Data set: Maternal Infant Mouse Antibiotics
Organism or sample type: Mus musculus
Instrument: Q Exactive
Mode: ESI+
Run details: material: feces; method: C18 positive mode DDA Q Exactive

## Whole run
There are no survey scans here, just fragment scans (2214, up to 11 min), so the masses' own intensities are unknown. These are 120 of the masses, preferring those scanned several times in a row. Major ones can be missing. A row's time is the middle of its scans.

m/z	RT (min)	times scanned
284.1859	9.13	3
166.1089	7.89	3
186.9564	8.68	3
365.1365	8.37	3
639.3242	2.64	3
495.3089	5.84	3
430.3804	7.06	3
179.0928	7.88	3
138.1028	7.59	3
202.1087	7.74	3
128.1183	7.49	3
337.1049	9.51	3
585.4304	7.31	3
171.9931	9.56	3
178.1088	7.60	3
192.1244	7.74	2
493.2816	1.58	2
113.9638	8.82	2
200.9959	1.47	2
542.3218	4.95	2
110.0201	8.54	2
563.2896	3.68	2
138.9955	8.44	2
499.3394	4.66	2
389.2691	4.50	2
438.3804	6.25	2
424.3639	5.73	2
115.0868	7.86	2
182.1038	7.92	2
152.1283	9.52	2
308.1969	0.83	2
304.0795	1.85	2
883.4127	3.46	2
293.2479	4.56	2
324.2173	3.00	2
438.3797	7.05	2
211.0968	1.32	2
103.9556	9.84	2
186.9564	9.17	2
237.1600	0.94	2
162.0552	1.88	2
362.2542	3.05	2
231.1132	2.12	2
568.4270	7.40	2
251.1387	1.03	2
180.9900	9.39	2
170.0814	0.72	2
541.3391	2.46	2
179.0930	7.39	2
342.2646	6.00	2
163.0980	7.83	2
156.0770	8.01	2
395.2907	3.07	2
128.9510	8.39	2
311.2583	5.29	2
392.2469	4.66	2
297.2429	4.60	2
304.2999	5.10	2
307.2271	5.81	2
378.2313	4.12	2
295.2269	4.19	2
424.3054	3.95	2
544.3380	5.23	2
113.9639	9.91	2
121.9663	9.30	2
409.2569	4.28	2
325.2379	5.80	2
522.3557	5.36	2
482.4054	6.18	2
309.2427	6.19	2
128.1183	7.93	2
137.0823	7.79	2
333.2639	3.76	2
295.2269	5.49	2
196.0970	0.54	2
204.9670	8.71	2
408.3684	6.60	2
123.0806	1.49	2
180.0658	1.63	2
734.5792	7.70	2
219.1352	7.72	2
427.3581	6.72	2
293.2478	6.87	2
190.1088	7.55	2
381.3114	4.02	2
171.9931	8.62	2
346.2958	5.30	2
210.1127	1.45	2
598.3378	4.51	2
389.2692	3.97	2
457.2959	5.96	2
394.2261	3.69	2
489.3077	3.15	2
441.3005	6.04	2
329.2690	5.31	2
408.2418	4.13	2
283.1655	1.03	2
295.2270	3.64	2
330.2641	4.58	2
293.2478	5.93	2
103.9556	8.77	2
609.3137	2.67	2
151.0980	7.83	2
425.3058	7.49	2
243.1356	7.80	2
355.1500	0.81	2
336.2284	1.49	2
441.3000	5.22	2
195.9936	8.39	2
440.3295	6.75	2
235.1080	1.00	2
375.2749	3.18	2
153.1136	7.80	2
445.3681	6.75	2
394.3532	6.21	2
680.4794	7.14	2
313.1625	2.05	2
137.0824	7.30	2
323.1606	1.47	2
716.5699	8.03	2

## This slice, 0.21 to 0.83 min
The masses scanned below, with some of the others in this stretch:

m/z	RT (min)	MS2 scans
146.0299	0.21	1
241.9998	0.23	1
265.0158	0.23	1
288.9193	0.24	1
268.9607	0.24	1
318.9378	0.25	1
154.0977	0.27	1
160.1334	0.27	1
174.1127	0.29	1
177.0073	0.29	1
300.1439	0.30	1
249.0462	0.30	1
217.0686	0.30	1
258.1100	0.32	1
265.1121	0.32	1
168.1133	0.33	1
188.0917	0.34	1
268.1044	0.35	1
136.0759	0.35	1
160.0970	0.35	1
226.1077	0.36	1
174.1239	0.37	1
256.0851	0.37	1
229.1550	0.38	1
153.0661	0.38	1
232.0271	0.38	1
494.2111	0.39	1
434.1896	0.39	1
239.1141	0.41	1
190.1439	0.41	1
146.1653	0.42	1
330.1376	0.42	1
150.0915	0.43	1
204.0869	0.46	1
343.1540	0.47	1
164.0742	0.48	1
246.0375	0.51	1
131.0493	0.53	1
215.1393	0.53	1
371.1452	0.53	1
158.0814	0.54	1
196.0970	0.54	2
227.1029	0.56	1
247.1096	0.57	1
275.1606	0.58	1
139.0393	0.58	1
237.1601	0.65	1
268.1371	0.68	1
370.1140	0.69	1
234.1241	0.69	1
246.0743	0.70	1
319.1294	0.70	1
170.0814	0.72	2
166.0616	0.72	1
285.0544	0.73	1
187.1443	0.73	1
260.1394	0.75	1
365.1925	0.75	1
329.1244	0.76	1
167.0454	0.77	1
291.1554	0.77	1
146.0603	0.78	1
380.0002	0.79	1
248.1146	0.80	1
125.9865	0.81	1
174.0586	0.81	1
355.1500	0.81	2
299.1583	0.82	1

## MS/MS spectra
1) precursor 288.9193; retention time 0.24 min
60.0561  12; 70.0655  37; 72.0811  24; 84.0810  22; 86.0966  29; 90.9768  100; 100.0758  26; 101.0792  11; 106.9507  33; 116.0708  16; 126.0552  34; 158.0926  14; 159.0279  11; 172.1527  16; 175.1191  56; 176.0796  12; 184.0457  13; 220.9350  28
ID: Small ions: 86.0966 C5H12N+, 84.0810 C5H10N+, 72.0811 C4H10N+, 70.0655 C4H8N+. Often a marker: 86.0966 (leucine or isoleucine immonium), 84.0810 (lysine or pipecolate immonium), 70.0655 (proline immonium); isomers are possible. Formula: undetermined. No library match.

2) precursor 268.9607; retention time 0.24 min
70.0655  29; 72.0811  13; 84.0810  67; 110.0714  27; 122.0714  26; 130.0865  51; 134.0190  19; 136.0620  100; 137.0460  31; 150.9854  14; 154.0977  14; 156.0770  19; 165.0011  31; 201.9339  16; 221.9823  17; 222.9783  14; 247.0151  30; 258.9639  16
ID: Formula: undetermined. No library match.

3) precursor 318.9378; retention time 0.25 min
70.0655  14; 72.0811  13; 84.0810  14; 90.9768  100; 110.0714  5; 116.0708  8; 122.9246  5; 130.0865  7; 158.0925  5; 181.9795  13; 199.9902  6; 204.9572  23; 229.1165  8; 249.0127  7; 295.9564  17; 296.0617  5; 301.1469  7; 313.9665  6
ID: Likely inorganic or metal-containing ion. This scan alone may not settle the call. (p = 0.78)

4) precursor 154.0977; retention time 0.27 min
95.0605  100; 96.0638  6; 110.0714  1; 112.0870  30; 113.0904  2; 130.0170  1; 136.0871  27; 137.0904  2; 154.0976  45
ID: [M+H]+ of C7H11N3O, probably N-Acetylhistamine, CC(=O)NCCc1c[nH]cn1. (p = 0.88).
Ranked candidates for C7H11N3O [M+H]+:
- N-Acetylhistamine, CC(=O)NCCc1c[nH]cn1 0.88
- none of these 0.12
Peak formulas, by exact mass:
- 154.0976: precursor
- 136.0871: C7H10N3+
- 112.0870: C5H10N3+
- 95.0605: C5H7N2+ from *CCc1c[nH]cn1

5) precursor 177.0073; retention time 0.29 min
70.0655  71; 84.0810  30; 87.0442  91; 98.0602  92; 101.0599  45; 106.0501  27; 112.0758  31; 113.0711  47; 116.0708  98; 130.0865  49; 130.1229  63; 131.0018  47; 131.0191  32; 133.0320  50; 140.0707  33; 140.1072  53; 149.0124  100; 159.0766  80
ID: Precursor loses CO to 149.0124, CH2O2 to 131.0018. Formula: undetermined. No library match.

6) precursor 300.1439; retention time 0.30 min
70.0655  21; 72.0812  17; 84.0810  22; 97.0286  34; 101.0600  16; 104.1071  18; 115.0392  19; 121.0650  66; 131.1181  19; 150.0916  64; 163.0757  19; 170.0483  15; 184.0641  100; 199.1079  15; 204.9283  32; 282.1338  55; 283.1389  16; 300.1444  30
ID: C14H22NO6+; most likely C14H21NO6 as [M+H]+. No structure assigned. This scan alone may not settle the call. (p = 0.79).
Peak formulas, by exact mass:
- 300.1444: precursor
- 282.1338: C14H20NO5+
- 163.0757: C10H11O2+
- 150.0916: C9H12NO+
- 121.0650: C8H9O+
- 115.0392: C5H7O3+
- 104.1071: C5H14NO+
- 101.0600: C5H9O2+
- 97.0286: C5H5O2+
- 84.0810: C5H10N+
- 72.0812: C4H10N+
- 70.0655: C4H8N+

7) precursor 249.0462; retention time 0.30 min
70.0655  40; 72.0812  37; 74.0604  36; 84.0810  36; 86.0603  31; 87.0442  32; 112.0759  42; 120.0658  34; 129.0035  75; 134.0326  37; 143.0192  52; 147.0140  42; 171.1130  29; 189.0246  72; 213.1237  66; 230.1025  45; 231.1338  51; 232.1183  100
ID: Precursor loses C2H4O2 to 189.0246. Formula: undetermined. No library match.

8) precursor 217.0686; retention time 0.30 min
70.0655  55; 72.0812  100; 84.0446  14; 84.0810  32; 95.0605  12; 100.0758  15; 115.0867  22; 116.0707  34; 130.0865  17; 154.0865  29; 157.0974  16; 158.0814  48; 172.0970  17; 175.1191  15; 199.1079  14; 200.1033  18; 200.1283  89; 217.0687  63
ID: Small ions: 95.0605 C5H7N2+, 84.0446 C4H6NO+, 70.0655 C4H8N+. Often a marker: 70.0655 (proline immonium); isomers are possible. Formula: undetermined. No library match.

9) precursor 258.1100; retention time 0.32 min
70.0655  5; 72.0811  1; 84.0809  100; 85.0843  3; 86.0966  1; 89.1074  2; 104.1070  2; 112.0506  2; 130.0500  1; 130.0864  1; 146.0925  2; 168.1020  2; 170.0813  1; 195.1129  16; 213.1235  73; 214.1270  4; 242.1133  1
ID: The ion is C8H21NO6P+. This scan alone may not settle the call. (p = 0.98).
Peak formulas, by exact mass:
- 84.0809: C5H10N+
- 70.0655: C4H8N+

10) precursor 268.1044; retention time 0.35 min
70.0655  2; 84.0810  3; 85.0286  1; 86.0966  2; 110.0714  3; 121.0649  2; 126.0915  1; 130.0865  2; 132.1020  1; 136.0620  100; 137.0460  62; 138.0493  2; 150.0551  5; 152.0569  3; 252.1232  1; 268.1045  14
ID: [M+H]+ of C10H13N5O4, probably Adenosine, Nc1ncnc2c1ncn2C1OC(CO)C(O)C1O. (p = 0.78).
Ranked candidates for C10H13N5O4 [M+H]+:
- Adenosine, Nc1ncnc2c1ncn2C1OC(CO)C(O)C1O 0.78
- none of these 0.22
Peak formulas, by exact mass:
- 268.1045: precursor
- 150.0551: C8H8NO2+
- 137.0460: C5H5N4O+
- 136.0620: C5H6N5+ protonated adenine

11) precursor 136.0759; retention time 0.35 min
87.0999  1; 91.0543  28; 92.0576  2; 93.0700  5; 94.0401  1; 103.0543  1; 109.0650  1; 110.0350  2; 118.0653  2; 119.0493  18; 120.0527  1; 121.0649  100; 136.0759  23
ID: The ion is C8H10NO+. Possibly formed in the source.

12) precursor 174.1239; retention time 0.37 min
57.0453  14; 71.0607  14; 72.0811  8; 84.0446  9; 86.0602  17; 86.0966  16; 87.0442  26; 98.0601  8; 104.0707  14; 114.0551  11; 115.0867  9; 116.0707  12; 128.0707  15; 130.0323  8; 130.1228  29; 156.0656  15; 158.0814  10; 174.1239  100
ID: C7H16N3O2+; most likely C7H15N3O2 as [M+H]+. No structure assigned. (p = 0.81).
Peak formulas, by exact mass:
- 174.1239: precursor
- 128.0707: C6H10NO2+
- 116.0707: C5H10NO2+
- 115.0867: C5H11N2O+
- 114.0551: C5H8NO2+
- 104.0707: C4H10NO2+
- 98.0601: C5H8NO+
- 87.0442: C4H7O2+
- 86.0966: C5H12N+
- 86.0602: C4H8NO+
- 84.0446: C4H6NO+
- 72.0811: C4H10N+
- 71.0607: C3H7N2+
- 57.0453: C2H5N2+

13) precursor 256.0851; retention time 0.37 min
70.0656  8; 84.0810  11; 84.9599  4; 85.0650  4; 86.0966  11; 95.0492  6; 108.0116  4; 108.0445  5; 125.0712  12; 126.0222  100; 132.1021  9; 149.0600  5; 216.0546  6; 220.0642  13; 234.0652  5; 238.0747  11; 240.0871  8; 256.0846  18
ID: Tentatively CC(C)(CO)C(O)C(=O)NCCS(=O)(=O)O (C8H17NO6S, [M+H]+). (p = 0.57).
Ranked candidates for C8H17NO6S [M+H]+:
- CC(C)(CO)C(O)C(=O)NCCS(=O)(=O)O 0.57
- none of these 0.43
Peak formulas, by exact mass:
- 256.0846: precursor
- 238.0747: C8H16NO5S+
- 220.0642: C8H14NO4S+
- 216.0546: C5H14NO6S+
- 132.1021: C6H14NO2+
- 126.0222: C2H8NO3S+
- 108.0445: C6H6NO+
- 108.0116: C2H6NO2S+
- 95.0492: C6H7O+
- 86.0966: C5H12N+
- 85.0650: C5H9O+
- 84.0810: C5H10N+
- 70.0656: C4H8N+

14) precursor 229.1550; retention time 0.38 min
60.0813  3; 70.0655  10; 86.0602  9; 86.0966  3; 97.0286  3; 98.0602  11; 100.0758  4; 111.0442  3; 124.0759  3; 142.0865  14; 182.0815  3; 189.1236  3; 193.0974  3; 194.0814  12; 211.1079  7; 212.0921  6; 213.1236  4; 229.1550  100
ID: Best ion formula, uncertain: C11H21N2O3+. (p = 0.59).
Peak formulas, by exact mass:
- 229.1550: precursor
- 213.1236: C10H17N2O3+
- 189.1236: C8H17N2O3+
- 142.0865: C7H12NO2+
- 124.0759: C7H10NO+
- 111.0442: C6H7O2+
- 100.0758: C5H10NO+
- 98.0602: C5H8NO+
- 97.0286: C5H5O2+
- 86.0966: C5H12N+
- 86.0602: C4H8NO+
- 70.0655: C4H8N+
- 60.0813: C3H10N+

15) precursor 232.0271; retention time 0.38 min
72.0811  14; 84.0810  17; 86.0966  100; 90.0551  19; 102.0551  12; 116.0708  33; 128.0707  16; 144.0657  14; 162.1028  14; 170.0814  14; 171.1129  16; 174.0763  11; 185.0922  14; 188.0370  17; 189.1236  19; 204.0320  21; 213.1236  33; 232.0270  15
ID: Precursor loses CO to 204.0320, CO2 to 188.0370. Small ions: 144.0657 C6H10NO3+, 128.0707 C6H10NO2+, 102.0551 C4H8NO2+, 90.0551 C3H8NO2+. Formula: undetermined. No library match.

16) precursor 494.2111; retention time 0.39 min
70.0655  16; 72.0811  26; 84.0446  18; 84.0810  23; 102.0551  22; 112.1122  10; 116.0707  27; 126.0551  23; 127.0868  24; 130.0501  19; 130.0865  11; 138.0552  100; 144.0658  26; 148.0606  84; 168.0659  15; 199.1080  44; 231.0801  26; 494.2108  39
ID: Ranked ion formulas (unconfirmed): C27H32N3O4S+, score 0.50. If right, neutral C27H31N3O4S, [M+H]+. Under C27H32N3O4S+: peaks explained: 199.1080 C9H15N2O3+, 168.0659 C8H10NO3+, 148.0606 C5H10NO4+, 144.0658 C6H10NO3+, 138.0552 C7H8NO2+, 130.0865 C6H12NO2+, 130.0501 C5H8NO3+, 127.0868 C6H11N2O+, 126.0551 C6H8NO2+, 116.0707 C5H10NO2+, 112.1122 C7H14N+, 102.0551 C4H8NO2+, 84.0810 C5H10N+, 84.0446 C4H6NO+, 72.0811 C4H10N+, 70.0655 C4H8N+. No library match.

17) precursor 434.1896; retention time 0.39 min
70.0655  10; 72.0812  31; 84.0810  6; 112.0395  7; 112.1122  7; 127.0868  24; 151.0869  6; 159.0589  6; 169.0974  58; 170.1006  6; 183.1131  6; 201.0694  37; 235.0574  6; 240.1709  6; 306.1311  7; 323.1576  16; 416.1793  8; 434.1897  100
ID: C17H32N5O4S2+; most likely C17H31N5O4S2 as [M+H]+. No structure assigned. (p = 0.87). Likely class: Carboxylic acids and derivatives.
Peak formulas, by exact mass:
- 434.1897: precursor
- 416.1793: C17H30N5O3S2+
- 323.1576: C12H27N4O2S2+
- 306.1311: C12H24N3O2S2+
- 240.1709: C12H22N3O2+
- 183.1131: C9H15N2O2+
- 169.0974: C8H13N2O2+
- 159.0589: C6H11N2OS+
- 151.0869: C8H11N2O+
- 127.0868: C6H11N2O+
- 112.1122: C7H14N+
- 112.0395: C5H6NO2+
- 84.0810: C5H10N+
- 72.0812: C4H10N+
- 70.0655: C4H8N+

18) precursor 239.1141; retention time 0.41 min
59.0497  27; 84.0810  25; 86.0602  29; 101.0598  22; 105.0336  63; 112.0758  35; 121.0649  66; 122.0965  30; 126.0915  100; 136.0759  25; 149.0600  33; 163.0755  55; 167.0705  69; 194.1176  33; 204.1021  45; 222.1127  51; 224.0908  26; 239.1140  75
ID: Best ion formula, uncertain: C10H15N4O3+. This spectrum alone may not be enough to confirm it. (p = 0.74).
Peak formulas, by exact mass:
- 239.1140: precursor
- 224.0908: C9H12N4O3+•
- 136.0759: C8H10NO+
- 126.0915: C7H12NO+
- 122.0965: C8H12N+
- 121.0649: C8H9O+
- 112.0758: C6H10NO+
- 105.0336: C7H5O+
- 101.0598: C5H9O2+
- 86.0602: C4H8NO+
- 84.0810: C5H10N+
- 59.0497: C3H7O+

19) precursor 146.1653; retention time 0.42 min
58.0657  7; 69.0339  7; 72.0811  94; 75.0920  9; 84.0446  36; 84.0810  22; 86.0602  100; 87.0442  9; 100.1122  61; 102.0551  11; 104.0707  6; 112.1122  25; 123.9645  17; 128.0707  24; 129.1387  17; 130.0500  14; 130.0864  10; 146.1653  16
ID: [M+H]+ of C7H19N3, probably spermidine, NCCCCNCCCN. Much of the strong signal is not assigned to this ion.

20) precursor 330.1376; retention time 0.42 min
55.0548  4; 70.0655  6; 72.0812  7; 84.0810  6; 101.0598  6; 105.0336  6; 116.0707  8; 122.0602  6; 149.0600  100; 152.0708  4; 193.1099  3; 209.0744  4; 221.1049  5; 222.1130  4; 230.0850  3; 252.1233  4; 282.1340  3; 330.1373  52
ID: Small ions: 122.0602 C7H8NO+, 116.0707 C5H10NO2+, 101.0598 C5H9O2+, 84.0810 C5H10N+, 72.0812 C4H10N+, 70.0655 C4H8N+. Ranked ion formulas (unconfirmed): C15H24NO5S+, score 0.24. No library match.

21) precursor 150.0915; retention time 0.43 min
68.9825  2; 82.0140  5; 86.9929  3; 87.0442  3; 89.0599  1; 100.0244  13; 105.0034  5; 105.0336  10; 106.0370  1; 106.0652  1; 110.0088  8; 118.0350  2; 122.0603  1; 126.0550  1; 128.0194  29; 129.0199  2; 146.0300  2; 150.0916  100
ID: Best ion formula, uncertain: C9H12NO+. This scan alone may not settle the call.

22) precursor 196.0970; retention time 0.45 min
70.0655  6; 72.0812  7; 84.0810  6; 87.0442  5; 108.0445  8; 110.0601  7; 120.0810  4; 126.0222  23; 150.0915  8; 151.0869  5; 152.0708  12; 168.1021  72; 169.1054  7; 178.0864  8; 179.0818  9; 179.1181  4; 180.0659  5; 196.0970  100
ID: C10H14NO3+; most likely C10H13NO3 as [M+H]+. No structure assigned. (p = 0.73).
Peak formulas, by exact mass:
- 196.0970: precursor
- 180.0659: C9H10NO3+
- 178.0864: C10H12NO2+
- 168.1021: C9H14NO2+
- 152.0708: C8H10NO2+
- 150.0915: C9H12NO+
- 120.0810: C8H10N+
- 110.0601: C6H8NO+
- 108.0445: C6H6NO+
- 87.0442: C4H7O2+
- 84.0810: C5H10N+
- 72.0812: C4H10N+
- 70.0655: C4H8N+

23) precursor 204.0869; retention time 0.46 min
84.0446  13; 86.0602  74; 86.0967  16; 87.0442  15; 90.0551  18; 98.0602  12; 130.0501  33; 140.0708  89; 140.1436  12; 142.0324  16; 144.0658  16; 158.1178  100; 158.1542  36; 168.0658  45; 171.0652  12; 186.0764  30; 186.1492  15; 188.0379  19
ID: C8H14NO5+; most likely C8H13NO5 as [M+H]+. No structure assigned. (p = 0.99).
Peak formulas, by exact mass:
- 186.0764: C8H12NO4+
- 168.0658: C8H10NO3+
- 144.0658: C6H10NO3+
- 140.0708: C7H10NO2+
- 130.0501: C5H8NO3+
- 98.0602: C5H8NO+
- 90.0551: C3H8NO2+
- 87.0442: C4H7O2+
- 86.0967: C5H12N+
- 86.0602: C4H8NO+
- 84.0446: C4H6NO+

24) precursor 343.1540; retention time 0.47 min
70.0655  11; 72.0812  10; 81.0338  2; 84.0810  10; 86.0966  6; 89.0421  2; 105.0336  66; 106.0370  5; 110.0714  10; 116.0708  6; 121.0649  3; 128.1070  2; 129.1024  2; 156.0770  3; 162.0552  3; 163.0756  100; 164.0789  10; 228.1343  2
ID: Small ions: 116.0708 C5H10NO2+, 110.0714 C5H8N3+, 86.0966 C5H12N+, 84.0810 C5H10N+, 72.0812 C4H10N+, 70.0655 C4H8N+. Formula: undetermined. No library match.

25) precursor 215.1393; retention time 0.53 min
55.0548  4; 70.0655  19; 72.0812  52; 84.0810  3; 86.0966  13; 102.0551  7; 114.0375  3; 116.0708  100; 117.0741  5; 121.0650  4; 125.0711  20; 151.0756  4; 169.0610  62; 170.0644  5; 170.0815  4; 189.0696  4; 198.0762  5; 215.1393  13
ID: Tentatively Valylproline, CC(C)C(N)C(=O)N1CCCC1C(=O)O or a related isomer (C10H18N2O3, [M+H]+). (p = 0.60).
Peak formulas, by exact mass:
- 215.1393: precursor
- 170.0815: C8H12NO3+
- 125.0711: C6H9N2O+
- 121.0650: C8H9O+
- 116.0708: C5H10NO2+
- 102.0551: C4H8NO2+
- 86.0966: C5H12N+
- 72.0812: C4H10N+
- 70.0655: C4H8N+

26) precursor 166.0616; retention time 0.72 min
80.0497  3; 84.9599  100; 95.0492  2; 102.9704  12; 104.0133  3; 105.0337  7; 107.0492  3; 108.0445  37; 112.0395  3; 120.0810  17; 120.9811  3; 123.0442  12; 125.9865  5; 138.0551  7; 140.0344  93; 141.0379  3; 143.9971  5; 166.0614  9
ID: Small ions: 138.0551 C7H8NO2+, 123.0442 C7H7O2+, 108.0445 C6H6NO+. Formula: undetermined. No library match.

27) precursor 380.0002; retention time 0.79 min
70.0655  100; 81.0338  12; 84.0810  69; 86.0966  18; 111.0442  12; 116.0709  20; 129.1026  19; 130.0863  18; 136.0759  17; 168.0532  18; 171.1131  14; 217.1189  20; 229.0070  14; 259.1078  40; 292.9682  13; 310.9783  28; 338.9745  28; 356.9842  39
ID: Small ions: 171.1131 C8H15N2O2+, 136.0759 C8H10NO+, 130.0863 C6H12NO2+, 129.1026 C6H13N2O+, 116.0709 C5H10NO2+, 111.0442 C6H7O2+, 86.0966 C5H12N+, 84.0810 C5H10N+, 81.0338 C5H5O+, 70.0655 C4H8N+. Often a marker: 136.0759 (tyrosine immonium), 86.0966 (leucine or isoleucine immonium), 84.0810 (lysine or pipecolate immonium); isomers are possible. Formula: undetermined. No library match.

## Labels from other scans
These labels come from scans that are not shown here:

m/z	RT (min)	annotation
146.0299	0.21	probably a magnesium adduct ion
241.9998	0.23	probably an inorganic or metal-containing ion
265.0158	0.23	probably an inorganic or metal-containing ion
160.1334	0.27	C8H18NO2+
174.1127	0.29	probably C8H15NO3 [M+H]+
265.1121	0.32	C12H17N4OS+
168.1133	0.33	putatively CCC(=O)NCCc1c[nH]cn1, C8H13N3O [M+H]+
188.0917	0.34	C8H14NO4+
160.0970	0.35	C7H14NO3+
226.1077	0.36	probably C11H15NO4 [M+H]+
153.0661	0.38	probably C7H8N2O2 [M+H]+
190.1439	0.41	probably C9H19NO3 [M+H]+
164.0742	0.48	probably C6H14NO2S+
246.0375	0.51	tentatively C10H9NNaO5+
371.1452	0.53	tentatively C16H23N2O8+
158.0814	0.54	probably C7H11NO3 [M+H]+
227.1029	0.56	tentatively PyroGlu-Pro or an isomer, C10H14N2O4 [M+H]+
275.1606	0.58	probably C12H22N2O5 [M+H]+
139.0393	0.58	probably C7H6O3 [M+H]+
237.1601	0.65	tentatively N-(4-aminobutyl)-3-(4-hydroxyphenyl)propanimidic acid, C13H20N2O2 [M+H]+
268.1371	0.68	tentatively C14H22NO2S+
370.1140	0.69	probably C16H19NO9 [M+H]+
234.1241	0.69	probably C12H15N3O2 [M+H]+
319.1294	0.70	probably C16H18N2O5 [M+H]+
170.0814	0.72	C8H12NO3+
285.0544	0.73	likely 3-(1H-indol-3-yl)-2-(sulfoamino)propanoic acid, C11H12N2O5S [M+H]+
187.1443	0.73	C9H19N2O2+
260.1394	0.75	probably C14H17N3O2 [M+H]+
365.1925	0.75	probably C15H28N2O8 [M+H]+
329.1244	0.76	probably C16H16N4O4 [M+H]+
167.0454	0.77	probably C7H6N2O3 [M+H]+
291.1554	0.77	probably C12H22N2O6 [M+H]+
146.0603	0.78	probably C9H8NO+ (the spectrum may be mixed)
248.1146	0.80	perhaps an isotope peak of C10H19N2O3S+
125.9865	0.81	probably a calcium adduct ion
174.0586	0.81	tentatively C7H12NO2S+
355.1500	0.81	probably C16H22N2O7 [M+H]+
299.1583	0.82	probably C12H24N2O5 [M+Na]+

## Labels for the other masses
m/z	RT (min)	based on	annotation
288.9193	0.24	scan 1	unknown
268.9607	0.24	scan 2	unknown
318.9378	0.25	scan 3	probably an inorganic or metal-containing ion
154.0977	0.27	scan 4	likely N-Acetylhistamine, C7H11N3O [M+H]+
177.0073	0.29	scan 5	unknown
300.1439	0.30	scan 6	probably C14H21NO6 [M+H]+
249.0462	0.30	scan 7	unknown
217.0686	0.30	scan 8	unknown
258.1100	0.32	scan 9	probably C8H21NO6P+
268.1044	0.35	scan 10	likely Adenosine, C10H13N5O4 [M+H]+
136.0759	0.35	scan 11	probably C8H10NO+
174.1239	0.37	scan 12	probably C7H15N3O2 [M+H]+
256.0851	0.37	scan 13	tentatively CC(C)(CO)C(O)C(=O)NCCS(=O)(=O)O, C8H17NO6S [M+H]+
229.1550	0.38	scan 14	tentatively C11H21N2O3+
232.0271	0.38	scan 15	unknown
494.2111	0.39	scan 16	unknown
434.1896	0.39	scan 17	probably C17H31N5O4S2 [M+H]+
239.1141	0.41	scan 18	tentatively C10H15N4O3+
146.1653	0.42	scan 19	likely spermidine, C7H19N3 [M+H]+ (the spectrum may be mixed)
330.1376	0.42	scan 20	unknown
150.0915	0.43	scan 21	tentatively C9H12NO+
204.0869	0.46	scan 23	probably C8H13NO5 [M+H]+
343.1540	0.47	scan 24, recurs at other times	unknown (perhaps background, or a peak's tail)
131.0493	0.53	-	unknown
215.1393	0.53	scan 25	tentatively Valylproline or an isomer, C10H18N2O3 [M+H]+
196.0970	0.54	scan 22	probably C10H13NO3 [M+H]+
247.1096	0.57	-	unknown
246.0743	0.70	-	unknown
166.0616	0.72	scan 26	unknown
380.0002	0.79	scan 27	unknown